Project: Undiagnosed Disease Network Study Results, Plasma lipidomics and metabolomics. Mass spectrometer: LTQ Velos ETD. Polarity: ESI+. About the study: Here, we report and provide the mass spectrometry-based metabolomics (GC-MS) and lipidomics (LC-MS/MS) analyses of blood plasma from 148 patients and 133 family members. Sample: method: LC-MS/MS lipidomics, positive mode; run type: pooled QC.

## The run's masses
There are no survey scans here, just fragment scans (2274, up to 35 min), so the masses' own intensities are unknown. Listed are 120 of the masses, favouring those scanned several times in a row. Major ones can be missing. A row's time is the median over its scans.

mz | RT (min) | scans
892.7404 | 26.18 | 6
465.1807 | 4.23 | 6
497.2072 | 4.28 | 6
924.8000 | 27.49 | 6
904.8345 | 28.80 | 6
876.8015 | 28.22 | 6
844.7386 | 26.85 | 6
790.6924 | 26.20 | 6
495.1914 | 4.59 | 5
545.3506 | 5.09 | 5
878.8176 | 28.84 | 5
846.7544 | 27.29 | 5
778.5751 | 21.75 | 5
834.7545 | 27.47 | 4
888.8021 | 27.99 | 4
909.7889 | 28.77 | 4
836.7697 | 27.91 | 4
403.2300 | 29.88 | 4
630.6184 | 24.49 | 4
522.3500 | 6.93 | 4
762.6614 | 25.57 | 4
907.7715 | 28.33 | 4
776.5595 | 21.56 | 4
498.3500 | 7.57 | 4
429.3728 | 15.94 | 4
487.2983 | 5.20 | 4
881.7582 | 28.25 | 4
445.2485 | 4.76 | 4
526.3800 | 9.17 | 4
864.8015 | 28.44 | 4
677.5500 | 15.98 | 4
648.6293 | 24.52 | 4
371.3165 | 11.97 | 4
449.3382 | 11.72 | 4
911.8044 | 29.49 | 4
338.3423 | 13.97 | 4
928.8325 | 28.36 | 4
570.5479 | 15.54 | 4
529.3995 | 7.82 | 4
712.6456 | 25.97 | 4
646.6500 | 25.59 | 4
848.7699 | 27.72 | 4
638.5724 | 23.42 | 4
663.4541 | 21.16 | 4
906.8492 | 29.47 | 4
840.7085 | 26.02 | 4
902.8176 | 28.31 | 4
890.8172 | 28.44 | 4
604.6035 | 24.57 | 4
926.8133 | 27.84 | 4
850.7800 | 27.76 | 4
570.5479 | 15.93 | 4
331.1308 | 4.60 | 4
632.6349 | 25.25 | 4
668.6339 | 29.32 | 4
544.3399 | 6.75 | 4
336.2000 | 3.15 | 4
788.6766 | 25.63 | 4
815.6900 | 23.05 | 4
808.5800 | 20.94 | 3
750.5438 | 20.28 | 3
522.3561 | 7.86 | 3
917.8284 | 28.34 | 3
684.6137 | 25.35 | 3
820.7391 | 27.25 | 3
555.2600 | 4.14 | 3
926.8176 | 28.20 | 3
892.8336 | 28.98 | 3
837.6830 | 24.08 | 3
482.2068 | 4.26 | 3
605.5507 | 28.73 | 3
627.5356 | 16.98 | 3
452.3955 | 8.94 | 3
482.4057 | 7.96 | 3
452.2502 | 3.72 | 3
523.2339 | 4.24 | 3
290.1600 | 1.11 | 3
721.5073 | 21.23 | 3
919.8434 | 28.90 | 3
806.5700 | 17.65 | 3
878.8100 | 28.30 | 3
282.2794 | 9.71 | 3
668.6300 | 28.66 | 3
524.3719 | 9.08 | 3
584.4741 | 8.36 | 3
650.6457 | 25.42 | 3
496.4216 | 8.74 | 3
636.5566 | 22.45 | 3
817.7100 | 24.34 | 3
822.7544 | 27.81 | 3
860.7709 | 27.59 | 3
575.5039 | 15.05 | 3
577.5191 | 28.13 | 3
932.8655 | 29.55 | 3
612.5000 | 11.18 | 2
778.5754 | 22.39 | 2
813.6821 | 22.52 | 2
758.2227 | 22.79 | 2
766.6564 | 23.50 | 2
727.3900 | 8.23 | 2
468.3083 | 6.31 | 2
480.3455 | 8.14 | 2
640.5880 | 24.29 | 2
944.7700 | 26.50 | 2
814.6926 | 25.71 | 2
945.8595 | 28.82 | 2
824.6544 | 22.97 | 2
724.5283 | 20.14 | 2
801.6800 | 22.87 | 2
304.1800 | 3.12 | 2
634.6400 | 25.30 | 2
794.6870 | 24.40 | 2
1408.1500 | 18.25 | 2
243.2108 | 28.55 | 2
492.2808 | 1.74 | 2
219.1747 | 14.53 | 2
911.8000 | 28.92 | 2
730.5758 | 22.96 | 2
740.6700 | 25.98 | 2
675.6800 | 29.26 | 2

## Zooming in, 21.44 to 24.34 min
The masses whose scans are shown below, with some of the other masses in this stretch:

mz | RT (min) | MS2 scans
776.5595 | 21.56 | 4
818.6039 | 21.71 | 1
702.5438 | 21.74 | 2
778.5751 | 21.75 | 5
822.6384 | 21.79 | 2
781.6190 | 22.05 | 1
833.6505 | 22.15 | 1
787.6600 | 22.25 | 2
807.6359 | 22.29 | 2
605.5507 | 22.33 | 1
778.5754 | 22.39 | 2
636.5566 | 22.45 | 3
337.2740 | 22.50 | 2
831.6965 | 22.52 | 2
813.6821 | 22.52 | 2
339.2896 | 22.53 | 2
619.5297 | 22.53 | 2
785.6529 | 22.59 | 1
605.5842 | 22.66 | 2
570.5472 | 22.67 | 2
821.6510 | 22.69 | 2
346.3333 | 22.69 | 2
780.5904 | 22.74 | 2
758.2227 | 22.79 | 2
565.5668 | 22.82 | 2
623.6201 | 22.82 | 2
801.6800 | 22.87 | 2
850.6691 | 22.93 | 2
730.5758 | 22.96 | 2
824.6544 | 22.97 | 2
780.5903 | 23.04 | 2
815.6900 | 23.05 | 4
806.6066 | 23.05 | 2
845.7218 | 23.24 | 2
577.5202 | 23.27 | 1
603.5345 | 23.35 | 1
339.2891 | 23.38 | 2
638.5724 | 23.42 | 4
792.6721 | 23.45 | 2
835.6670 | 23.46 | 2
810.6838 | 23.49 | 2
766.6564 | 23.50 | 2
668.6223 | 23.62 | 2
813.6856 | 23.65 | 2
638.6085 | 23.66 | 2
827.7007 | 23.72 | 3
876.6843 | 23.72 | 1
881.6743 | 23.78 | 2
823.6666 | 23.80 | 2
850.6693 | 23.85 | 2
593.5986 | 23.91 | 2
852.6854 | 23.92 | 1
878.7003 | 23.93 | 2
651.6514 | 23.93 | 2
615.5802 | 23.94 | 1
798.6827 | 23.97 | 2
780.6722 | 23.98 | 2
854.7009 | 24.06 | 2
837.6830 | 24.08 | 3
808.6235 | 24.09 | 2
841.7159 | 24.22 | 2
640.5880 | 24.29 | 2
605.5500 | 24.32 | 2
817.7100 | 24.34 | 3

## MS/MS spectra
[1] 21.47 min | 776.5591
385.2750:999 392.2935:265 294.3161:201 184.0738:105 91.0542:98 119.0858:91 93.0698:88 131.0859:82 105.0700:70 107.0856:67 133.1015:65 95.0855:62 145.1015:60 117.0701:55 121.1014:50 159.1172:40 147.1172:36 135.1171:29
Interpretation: Ion formula C45H79NO7P+; adduct and structure open. (p = 1.00). Class: Glycerophospholipids.
Assigned peaks:
- m/z 392.2935 C20H43NO4P+
- m/z 385.2750 C25H37O3+
- m/z 294.3161 C20H40N+
- m/z 184.0738 C5H15NO4P+
- m/z 145.1015 C11H13+
- m/z 133.1015 C10H13+
- m/z 131.0859 C10H11+
- m/z 121.1014 C9H13+
- m/z 119.0858 C9H11+
- m/z 117.0701 C9H9+
- m/z 107.0856 C8H11+
- m/z 105.0700 C8H9+
- m/z 95.0855 C7H11+
- m/z 93.0698 C7H9+
- m/z 91.0542 C7H7+

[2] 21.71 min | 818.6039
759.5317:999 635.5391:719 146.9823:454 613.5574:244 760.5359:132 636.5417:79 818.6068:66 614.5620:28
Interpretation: Ion C46H86NNaO7P+, likely [M+Na]+ of C46H86NO7P; structure open. (p = 0.99).
Assigned peaks:
- m/z 818.6068 precursor
- m/z 759.5317 C43H77NaO7P+ loss of C3H9N
- m/z 613.5574 C41H73O3+
- m/z 146.9823 C2H5NaO4P+

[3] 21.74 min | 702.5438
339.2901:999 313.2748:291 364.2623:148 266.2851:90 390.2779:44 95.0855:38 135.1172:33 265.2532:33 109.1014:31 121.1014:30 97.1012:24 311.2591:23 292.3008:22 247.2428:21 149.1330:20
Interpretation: Ion C39H77NO7P+, likely [M+H]+ of C39H76NO7P; structure open. (p = 0.98). Class: Glycerophospholipids.
Assigned peaks:
- m/z 390.2779 C20H41NO4P+
- m/z 364.2623 C18H39NO4P+
- m/z 339.2901 C21H39O3+
- m/z 313.2748 C19H37O3+
- m/z 266.2851 C18H36N+

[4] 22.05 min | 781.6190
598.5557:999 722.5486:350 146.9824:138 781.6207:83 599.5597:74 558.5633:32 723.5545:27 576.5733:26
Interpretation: Ion C43H87N2NaO6P+, likely [M+Na]+ of C43H87N2O6P; structure open. (p = 0.95).
Assigned peaks:
- m/z 781.6207 precursor
- m/z 722.5486 C40H78NNaO6P+ loss of C3H9N
- m/z 146.9824 C2H5NaO4P+

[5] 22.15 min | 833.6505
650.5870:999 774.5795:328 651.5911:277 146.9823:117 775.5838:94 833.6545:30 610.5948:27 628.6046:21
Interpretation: Ion C47H91N2NaO6P+, likely [M+Na]+ of C47H91N2O6P; structure open. (p = 1.00).
Assigned peaks:
- m/z 833.6545 precursor
- m/z 774.5795 C44H82NNaO6P+ loss of C3H9N
- m/z 146.9823 C2H5NaO4P+

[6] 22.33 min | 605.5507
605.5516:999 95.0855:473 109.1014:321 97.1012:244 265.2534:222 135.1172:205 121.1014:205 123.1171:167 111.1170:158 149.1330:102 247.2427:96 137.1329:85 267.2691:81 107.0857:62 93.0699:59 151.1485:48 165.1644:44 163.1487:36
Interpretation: Ion C39H73O4+, likely [M+H-H2O]+ of C39H74O5; structure open. (p = 0.95).
Assigned peaks:
- m/z 605.5516 precursor
- m/z 267.2691 C18H35O+
- m/z 265.2534 C18H33O+
- m/z 247.2427 C18H31+
- m/z 165.1644 C12H21+
- m/z 163.1487 C12H19+
- m/z 151.1485 C11H19+
- m/z 149.1330 C11H17+
- m/z 137.1329 C10H17+
- m/z 135.1172 C10H15+
- m/z 123.1171 C9H15+
- m/z 121.1014 C9H13+
- m/z 111.1170 C8H15+
- m/z 109.1014 C8H13+
- m/z 107.0857 C8H11+
- m/z 97.1012 C7H13+
- m/z 95.0855 C7H11+
- m/z 93.0699 C7H9+

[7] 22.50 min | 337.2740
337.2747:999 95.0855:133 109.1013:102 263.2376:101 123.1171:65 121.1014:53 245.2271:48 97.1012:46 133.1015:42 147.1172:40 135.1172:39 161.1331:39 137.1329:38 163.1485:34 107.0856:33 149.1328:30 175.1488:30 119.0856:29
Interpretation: Ion formula C21H37O3+; adduct and structure open. (p = 1.00).
Assigned peaks:
- m/z 337.2747 precursor
- m/z 263.2376 C18H31O+ loss of C3H6O2
- m/z 245.2271 C18H29+ loss of C3H8O3
- m/z 175.1488 C13H19+ loss of C8H18O3
- m/z 163.1485 C12H19+ loss of C9H18O3
- m/z 161.1331 C12H17+ loss of C9H20O3
- m/z 149.1328 C11H17+ loss of C10H20O3
- m/z 147.1172 C11H15+ loss of C10H22O3
- m/z 137.1329 C10H17+
- m/z 135.1172 C10H15+
- m/z 133.1015 C10H13+
- m/z 123.1171 C9H15+
- m/z 121.1014 C9H13+
- m/z 119.0856 C9H11+
- m/z 109.1013 C8H13+
- m/z 107.0856 C8H11+
- m/z 97.1012 C7H13+
- m/z 95.0855 C7H11+

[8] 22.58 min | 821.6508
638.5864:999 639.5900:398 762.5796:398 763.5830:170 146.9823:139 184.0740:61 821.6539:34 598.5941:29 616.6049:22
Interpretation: Ion C46H91N2NaO6P+, likely [M+Na]+ of C46H91N2O6P; structure open. (p = 0.99).
Assigned peaks:
- m/z 821.6539 precursor
- m/z 762.5796 C43H82NNaO6P+ loss of C3H9N
- m/z 146.9823 C2H5NaO4P+

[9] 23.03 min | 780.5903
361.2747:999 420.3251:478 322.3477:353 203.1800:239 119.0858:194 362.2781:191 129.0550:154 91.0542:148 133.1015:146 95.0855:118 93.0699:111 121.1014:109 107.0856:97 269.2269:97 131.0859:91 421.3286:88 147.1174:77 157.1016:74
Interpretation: Ion formula C45H83NO7P+; adduct and structure open. (p = 1.00).
Assigned peaks:
- m/z 361.2747 C23H37O3+
- m/z 322.3477 C22H44N+
- m/z 269.2269 C20H29+
- m/z 203.1800 C15H23+
- m/z 157.1016 C12H13+
- m/z 147.1174 C11H15+
- m/z 133.1015 C10H13+
- m/z 131.0859 C10H11+
- m/z 129.0550 C6H9O3+
- m/z 121.1014 C9H13+
- m/z 119.0858 C9H11+
- m/z 107.0856 C8H11+
- m/z 95.0855 C7H11+
- m/z 93.0699 C7H9+
- m/z 91.0542 C7H7+

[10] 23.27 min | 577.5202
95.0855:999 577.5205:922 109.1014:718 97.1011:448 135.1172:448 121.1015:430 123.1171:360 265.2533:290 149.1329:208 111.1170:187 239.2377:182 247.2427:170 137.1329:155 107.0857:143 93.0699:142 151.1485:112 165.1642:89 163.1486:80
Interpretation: Ion formula C37H69O4+; adduct and structure open. (p = 1.00).
Assigned peaks:
- m/z 577.5205 precursor
- m/z 265.2533 C18H33O+
- m/z 247.2427 C18H31+
- m/z 239.2377 C16H31O+
- m/z 165.1642 C12H21+
- m/z 163.1486 C12H19+
- m/z 151.1485 C11H19+
- m/z 149.1329 C11H17+
- m/z 137.1329 C10H17+
- m/z 135.1172 C10H15+
- m/z 123.1171 C9H15+
- m/z 121.1015 C9H13+
- m/z 111.1170 C8H15+
- m/z 109.1014 C8H13+
- m/z 107.0857 C8H11+
- m/z 97.1011 C7H13+
- m/z 95.0855 C7H11+
- m/z 93.0699 C7H9+

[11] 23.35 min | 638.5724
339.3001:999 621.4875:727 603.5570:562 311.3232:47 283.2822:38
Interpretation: Ion formula probably C39H76NO5+. Much of the strong signal is not assigned to this ion.

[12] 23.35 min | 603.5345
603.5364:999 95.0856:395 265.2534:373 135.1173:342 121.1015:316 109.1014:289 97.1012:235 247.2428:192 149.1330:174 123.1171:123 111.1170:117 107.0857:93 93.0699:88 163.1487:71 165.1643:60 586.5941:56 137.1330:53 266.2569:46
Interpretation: Ion C39H71O4+, likely [M+H-H2O]+ of C39H72O5; structure open. (p = 0.96).
Assigned peaks:
- m/z 603.5364 precursor
- m/z 265.2534 C18H33O+
- m/z 247.2428 C18H31+
- m/z 165.1643 C12H21+
- m/z 163.1487 C12H19+
- m/z 149.1330 C11H17+
- m/z 137.1330 C10H17+
- m/z 135.1173 C10H15+
- m/z 123.1171 C9H15+
- m/z 121.1015 C9H13+
- m/z 111.1170 C8H15+
- m/z 109.1014 C8H13+
- m/z 107.0857 C8H11+
- m/z 97.1012 C7H13+
- m/z 95.0856 C7H11+
- m/z 93.0699 C7H9+

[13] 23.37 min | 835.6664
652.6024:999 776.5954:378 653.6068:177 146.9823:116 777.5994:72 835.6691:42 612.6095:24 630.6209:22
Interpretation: Lipid SM 42:2;O2 (C47H93N2O6P, [M+Na]+); chains and positions are not fixed. (p = 0.93).
Assigned peaks:
- m/z 835.6691 precursor
- m/z 776.5954 C44H84NNaO6P+ loss of C3H9N
- m/z 146.9823 C2H5NaO4P+

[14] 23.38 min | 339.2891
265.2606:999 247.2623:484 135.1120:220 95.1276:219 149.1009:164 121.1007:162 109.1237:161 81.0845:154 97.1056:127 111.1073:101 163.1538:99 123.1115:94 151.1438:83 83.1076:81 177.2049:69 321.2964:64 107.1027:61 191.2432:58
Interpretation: Ion formula C21H39O3+; adduct and structure open. A better scan would help confirm this.

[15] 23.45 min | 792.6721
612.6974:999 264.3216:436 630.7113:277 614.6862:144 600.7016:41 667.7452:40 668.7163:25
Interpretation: Ion formula C48H90NO7+; adduct and structure open. A better scan would help confirm this. Much of the strong signal is not assigned to this ion.

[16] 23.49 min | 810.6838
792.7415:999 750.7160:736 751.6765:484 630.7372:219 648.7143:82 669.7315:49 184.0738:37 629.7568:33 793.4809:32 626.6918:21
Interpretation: Ion formula probably C48H92NO8+. A better scan would help confirm this. Much of the strong signal is not assigned to this ion.

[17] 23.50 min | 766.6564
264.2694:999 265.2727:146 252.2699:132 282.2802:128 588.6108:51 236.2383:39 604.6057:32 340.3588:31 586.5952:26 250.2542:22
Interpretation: Ion C46H88NO7+, likely [M+H-H2O]+ of C46H89NO8; structure open. (p = 0.99).
Assigned peaks:
- m/z 588.6108 C40H78NO+ loss of C6H10O6
- m/z 282.2802 C18H36NO+
- m/z 264.2694 C18H34N+
- m/z 252.2699 C17H34N+

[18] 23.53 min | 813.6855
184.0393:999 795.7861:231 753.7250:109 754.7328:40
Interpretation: Tentatively the lipid SM 42:2;O2 (C47H93N2O6P, [M+H]+). (p = 0.60).
Assigned peaks:
- m/z 184.0393 C11H6NO2+

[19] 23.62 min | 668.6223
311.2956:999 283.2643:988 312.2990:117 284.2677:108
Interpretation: Ion formula probably C41H82NO5+.
Assigned peaks:
- m/z 311.2956 C20H39O2+
- m/z 283.2643 C18H35O2+

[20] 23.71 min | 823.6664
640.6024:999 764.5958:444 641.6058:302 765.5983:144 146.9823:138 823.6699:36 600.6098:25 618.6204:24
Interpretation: Ion C46H93N2NaO6P+, likely [M+Na]+ of C46H93N2O6P; structure open. (p = 0.90).
Assigned peaks:
- m/z 823.6699 precursor
- m/z 764.5958 C43H84NNaO6P+ loss of C3H9N
- m/z 146.9823 C2H5NaO4P+

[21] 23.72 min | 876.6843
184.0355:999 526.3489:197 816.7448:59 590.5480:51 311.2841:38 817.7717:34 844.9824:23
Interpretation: Ion formula probably C52H95NO7P+. A better scan would help confirm this.

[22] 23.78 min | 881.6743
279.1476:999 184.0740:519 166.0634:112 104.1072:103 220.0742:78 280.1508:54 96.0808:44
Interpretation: Ion C50H94N2O8P+, likely [M+NH4]+ of C50H90NO8P; structure open. A better scan would help confirm this. (p = 0.75).
Assigned peaks:
- m/z 279.1476 C11H24N2O4P+
- m/z 220.0742 C8H15NO4P+
- m/z 184.0740 C5H15NO4P+
- m/z 166.0634 C5H13NO3P+
- m/z 104.1072 C5H14NO+
- m/z 96.0808 C6H10N+

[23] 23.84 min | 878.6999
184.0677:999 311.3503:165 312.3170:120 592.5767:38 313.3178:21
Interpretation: Ion formula probably C52H97NO7P+. Much of the strong signal is not assigned to this ion.

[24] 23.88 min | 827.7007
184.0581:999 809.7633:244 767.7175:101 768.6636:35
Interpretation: Ion formula probably C48H96N2O6P+. A better scan would help confirm this. Much of the strong signal is not assigned to this ion.

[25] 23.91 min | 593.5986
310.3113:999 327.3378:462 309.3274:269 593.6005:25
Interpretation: Likely CCCCCCCCCCCCCCCCCC(=O)NCCNC(=O)CCCCCCCCCCCCCCCCC or a close isomer (C38H76N2O2, [M+H]+). (p = 0.75). Class: Fatty Acyls.
Assigned peaks:
- m/z 593.6005 precursor
- m/z 327.3378 C20H43N2O+
- m/z 310.3113 C20H40NO+
- m/z 309.3274 C20H41N2+

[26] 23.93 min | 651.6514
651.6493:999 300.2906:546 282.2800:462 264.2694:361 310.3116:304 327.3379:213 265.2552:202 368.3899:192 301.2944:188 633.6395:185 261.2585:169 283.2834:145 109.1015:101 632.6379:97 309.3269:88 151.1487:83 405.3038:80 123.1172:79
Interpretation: Reads as inorganic or metal-containing ion. A better scan would help confirm this. (p = 0.78)

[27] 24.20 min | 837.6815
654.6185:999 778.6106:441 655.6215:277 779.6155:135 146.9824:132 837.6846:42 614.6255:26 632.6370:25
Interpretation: Ion C47H95N2NaO6P+, likely [M+Na]+ of C47H95N2O6P; structure open. (p = 0.99).
Assigned peaks:
- m/z 837.6846 precursor
- m/z 778.6106 C44H86NNaO6P+ loss of C3H9N
- m/z 146.9824 C2H5NaO4P+

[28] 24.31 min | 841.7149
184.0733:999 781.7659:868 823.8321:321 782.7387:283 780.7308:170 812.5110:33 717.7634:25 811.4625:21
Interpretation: sphingomyelin; SM 44:2;O2; C49H97N2O6P; [M+H]+. Only the total of carbons and double bonds is known.
Assigned peaks:
- m/z 184.0733 C5H15NO4P+

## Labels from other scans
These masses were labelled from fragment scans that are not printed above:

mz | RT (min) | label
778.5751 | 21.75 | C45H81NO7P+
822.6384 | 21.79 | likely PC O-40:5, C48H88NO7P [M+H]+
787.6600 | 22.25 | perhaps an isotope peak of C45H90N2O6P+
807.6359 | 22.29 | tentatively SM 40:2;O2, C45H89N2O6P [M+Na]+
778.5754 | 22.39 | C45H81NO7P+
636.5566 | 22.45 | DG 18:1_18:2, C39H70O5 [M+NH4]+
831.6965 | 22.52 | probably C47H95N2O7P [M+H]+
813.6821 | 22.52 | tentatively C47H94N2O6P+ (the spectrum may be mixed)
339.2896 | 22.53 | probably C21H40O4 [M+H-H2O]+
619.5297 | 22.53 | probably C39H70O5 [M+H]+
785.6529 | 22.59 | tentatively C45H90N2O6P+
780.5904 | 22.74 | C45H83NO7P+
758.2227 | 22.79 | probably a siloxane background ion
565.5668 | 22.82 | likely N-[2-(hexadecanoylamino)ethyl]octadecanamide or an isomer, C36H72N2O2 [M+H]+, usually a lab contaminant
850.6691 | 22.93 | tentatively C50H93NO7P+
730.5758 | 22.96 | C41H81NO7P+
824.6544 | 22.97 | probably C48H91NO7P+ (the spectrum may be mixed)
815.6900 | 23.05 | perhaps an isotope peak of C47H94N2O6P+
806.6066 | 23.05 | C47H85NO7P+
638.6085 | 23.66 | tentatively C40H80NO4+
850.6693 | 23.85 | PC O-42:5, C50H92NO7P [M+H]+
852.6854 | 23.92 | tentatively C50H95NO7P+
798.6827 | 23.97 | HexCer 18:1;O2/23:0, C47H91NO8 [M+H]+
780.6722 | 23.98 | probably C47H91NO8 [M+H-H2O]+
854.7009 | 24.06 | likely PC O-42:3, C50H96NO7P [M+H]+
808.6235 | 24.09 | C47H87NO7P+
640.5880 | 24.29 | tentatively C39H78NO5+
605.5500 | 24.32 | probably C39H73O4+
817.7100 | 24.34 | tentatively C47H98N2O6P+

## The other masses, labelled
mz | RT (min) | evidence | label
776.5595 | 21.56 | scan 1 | C45H79NO7P+
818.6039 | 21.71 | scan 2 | probably C46H86NO7P [M+Na]+
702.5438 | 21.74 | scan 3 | probably C39H76NO7P [M+H]+
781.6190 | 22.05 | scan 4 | probably C43H87N2O6P [M+Na]+
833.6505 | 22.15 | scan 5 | probably C47H91N2O6P [M+Na]+
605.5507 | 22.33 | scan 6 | probably C39H74O5 [M+H-H2O]+
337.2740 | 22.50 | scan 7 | C21H37O3+
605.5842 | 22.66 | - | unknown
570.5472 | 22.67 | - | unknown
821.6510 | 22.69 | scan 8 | probably C46H91N2O6P [M+Na]+
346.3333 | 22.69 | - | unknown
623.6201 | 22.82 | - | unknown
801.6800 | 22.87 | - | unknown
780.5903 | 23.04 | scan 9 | C45H83NO7P+
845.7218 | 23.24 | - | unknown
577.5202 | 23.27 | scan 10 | C37H69O4+
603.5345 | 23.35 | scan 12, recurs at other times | probably C39H72O5 [M+H-H2O]+ (perhaps background, or a peak's tail)
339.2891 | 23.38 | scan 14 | probably C21H39O3+
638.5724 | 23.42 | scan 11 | tentatively C39H76NO5+ (the spectrum may be mixed)
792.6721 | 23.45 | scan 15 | probably C48H90NO7+ (the spectrum may be mixed)
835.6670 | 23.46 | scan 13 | SM 42:2;O2, C47H93N2O6P [M+Na]+
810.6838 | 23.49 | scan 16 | tentatively C48H92NO8+ (the spectrum may be mixed)
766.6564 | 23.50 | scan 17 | probably C46H89NO8 [M+H-H2O]+
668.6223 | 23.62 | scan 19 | tentatively C41H82NO5+
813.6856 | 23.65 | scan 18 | tentatively SM 42:2;O2, C47H93N2O6P [M+H]+
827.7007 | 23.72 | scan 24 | tentatively C48H96N2O6P+ (the spectrum may be mixed)
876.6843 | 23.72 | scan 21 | tentatively C52H95NO7P+
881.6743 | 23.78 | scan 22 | probably C50H90NO8P [M+NH4]+
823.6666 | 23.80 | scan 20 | probably C46H93N2O6P [M+Na]+
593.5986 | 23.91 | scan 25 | likely CCCCCCCCCCCCCCCCCC(=O)NCCNC(=O)CCCCCCCCCCCCCCCCC or an isomer, C38H76N2O2 [M+H]+, usually a lab contaminant
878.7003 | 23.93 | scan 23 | tentatively C52H97NO7P+ (the spectrum may be mixed)
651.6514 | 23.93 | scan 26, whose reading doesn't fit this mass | unknown
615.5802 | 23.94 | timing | probably [M+Na]+ of the molecule that gives 593.5986 (C38H76N2O2), usually a lab contaminant
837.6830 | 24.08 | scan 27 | probably C47H95N2O6P [M+Na]+
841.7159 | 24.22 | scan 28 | SM 44:2;O2, C49H97N2O6P [M+H]+

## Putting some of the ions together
- At 23.91 min, 2 masses probably come from one molecule, likely CCCCCCCCCCCCCCCCCC(=O)NCCNC(=O)CCCCCCCCCCCCCCCCC or an isomer (C38H76N2O2), usually a lab contaminant: 593.5986 [M+H]+ and 615.5802 [M+Na]+.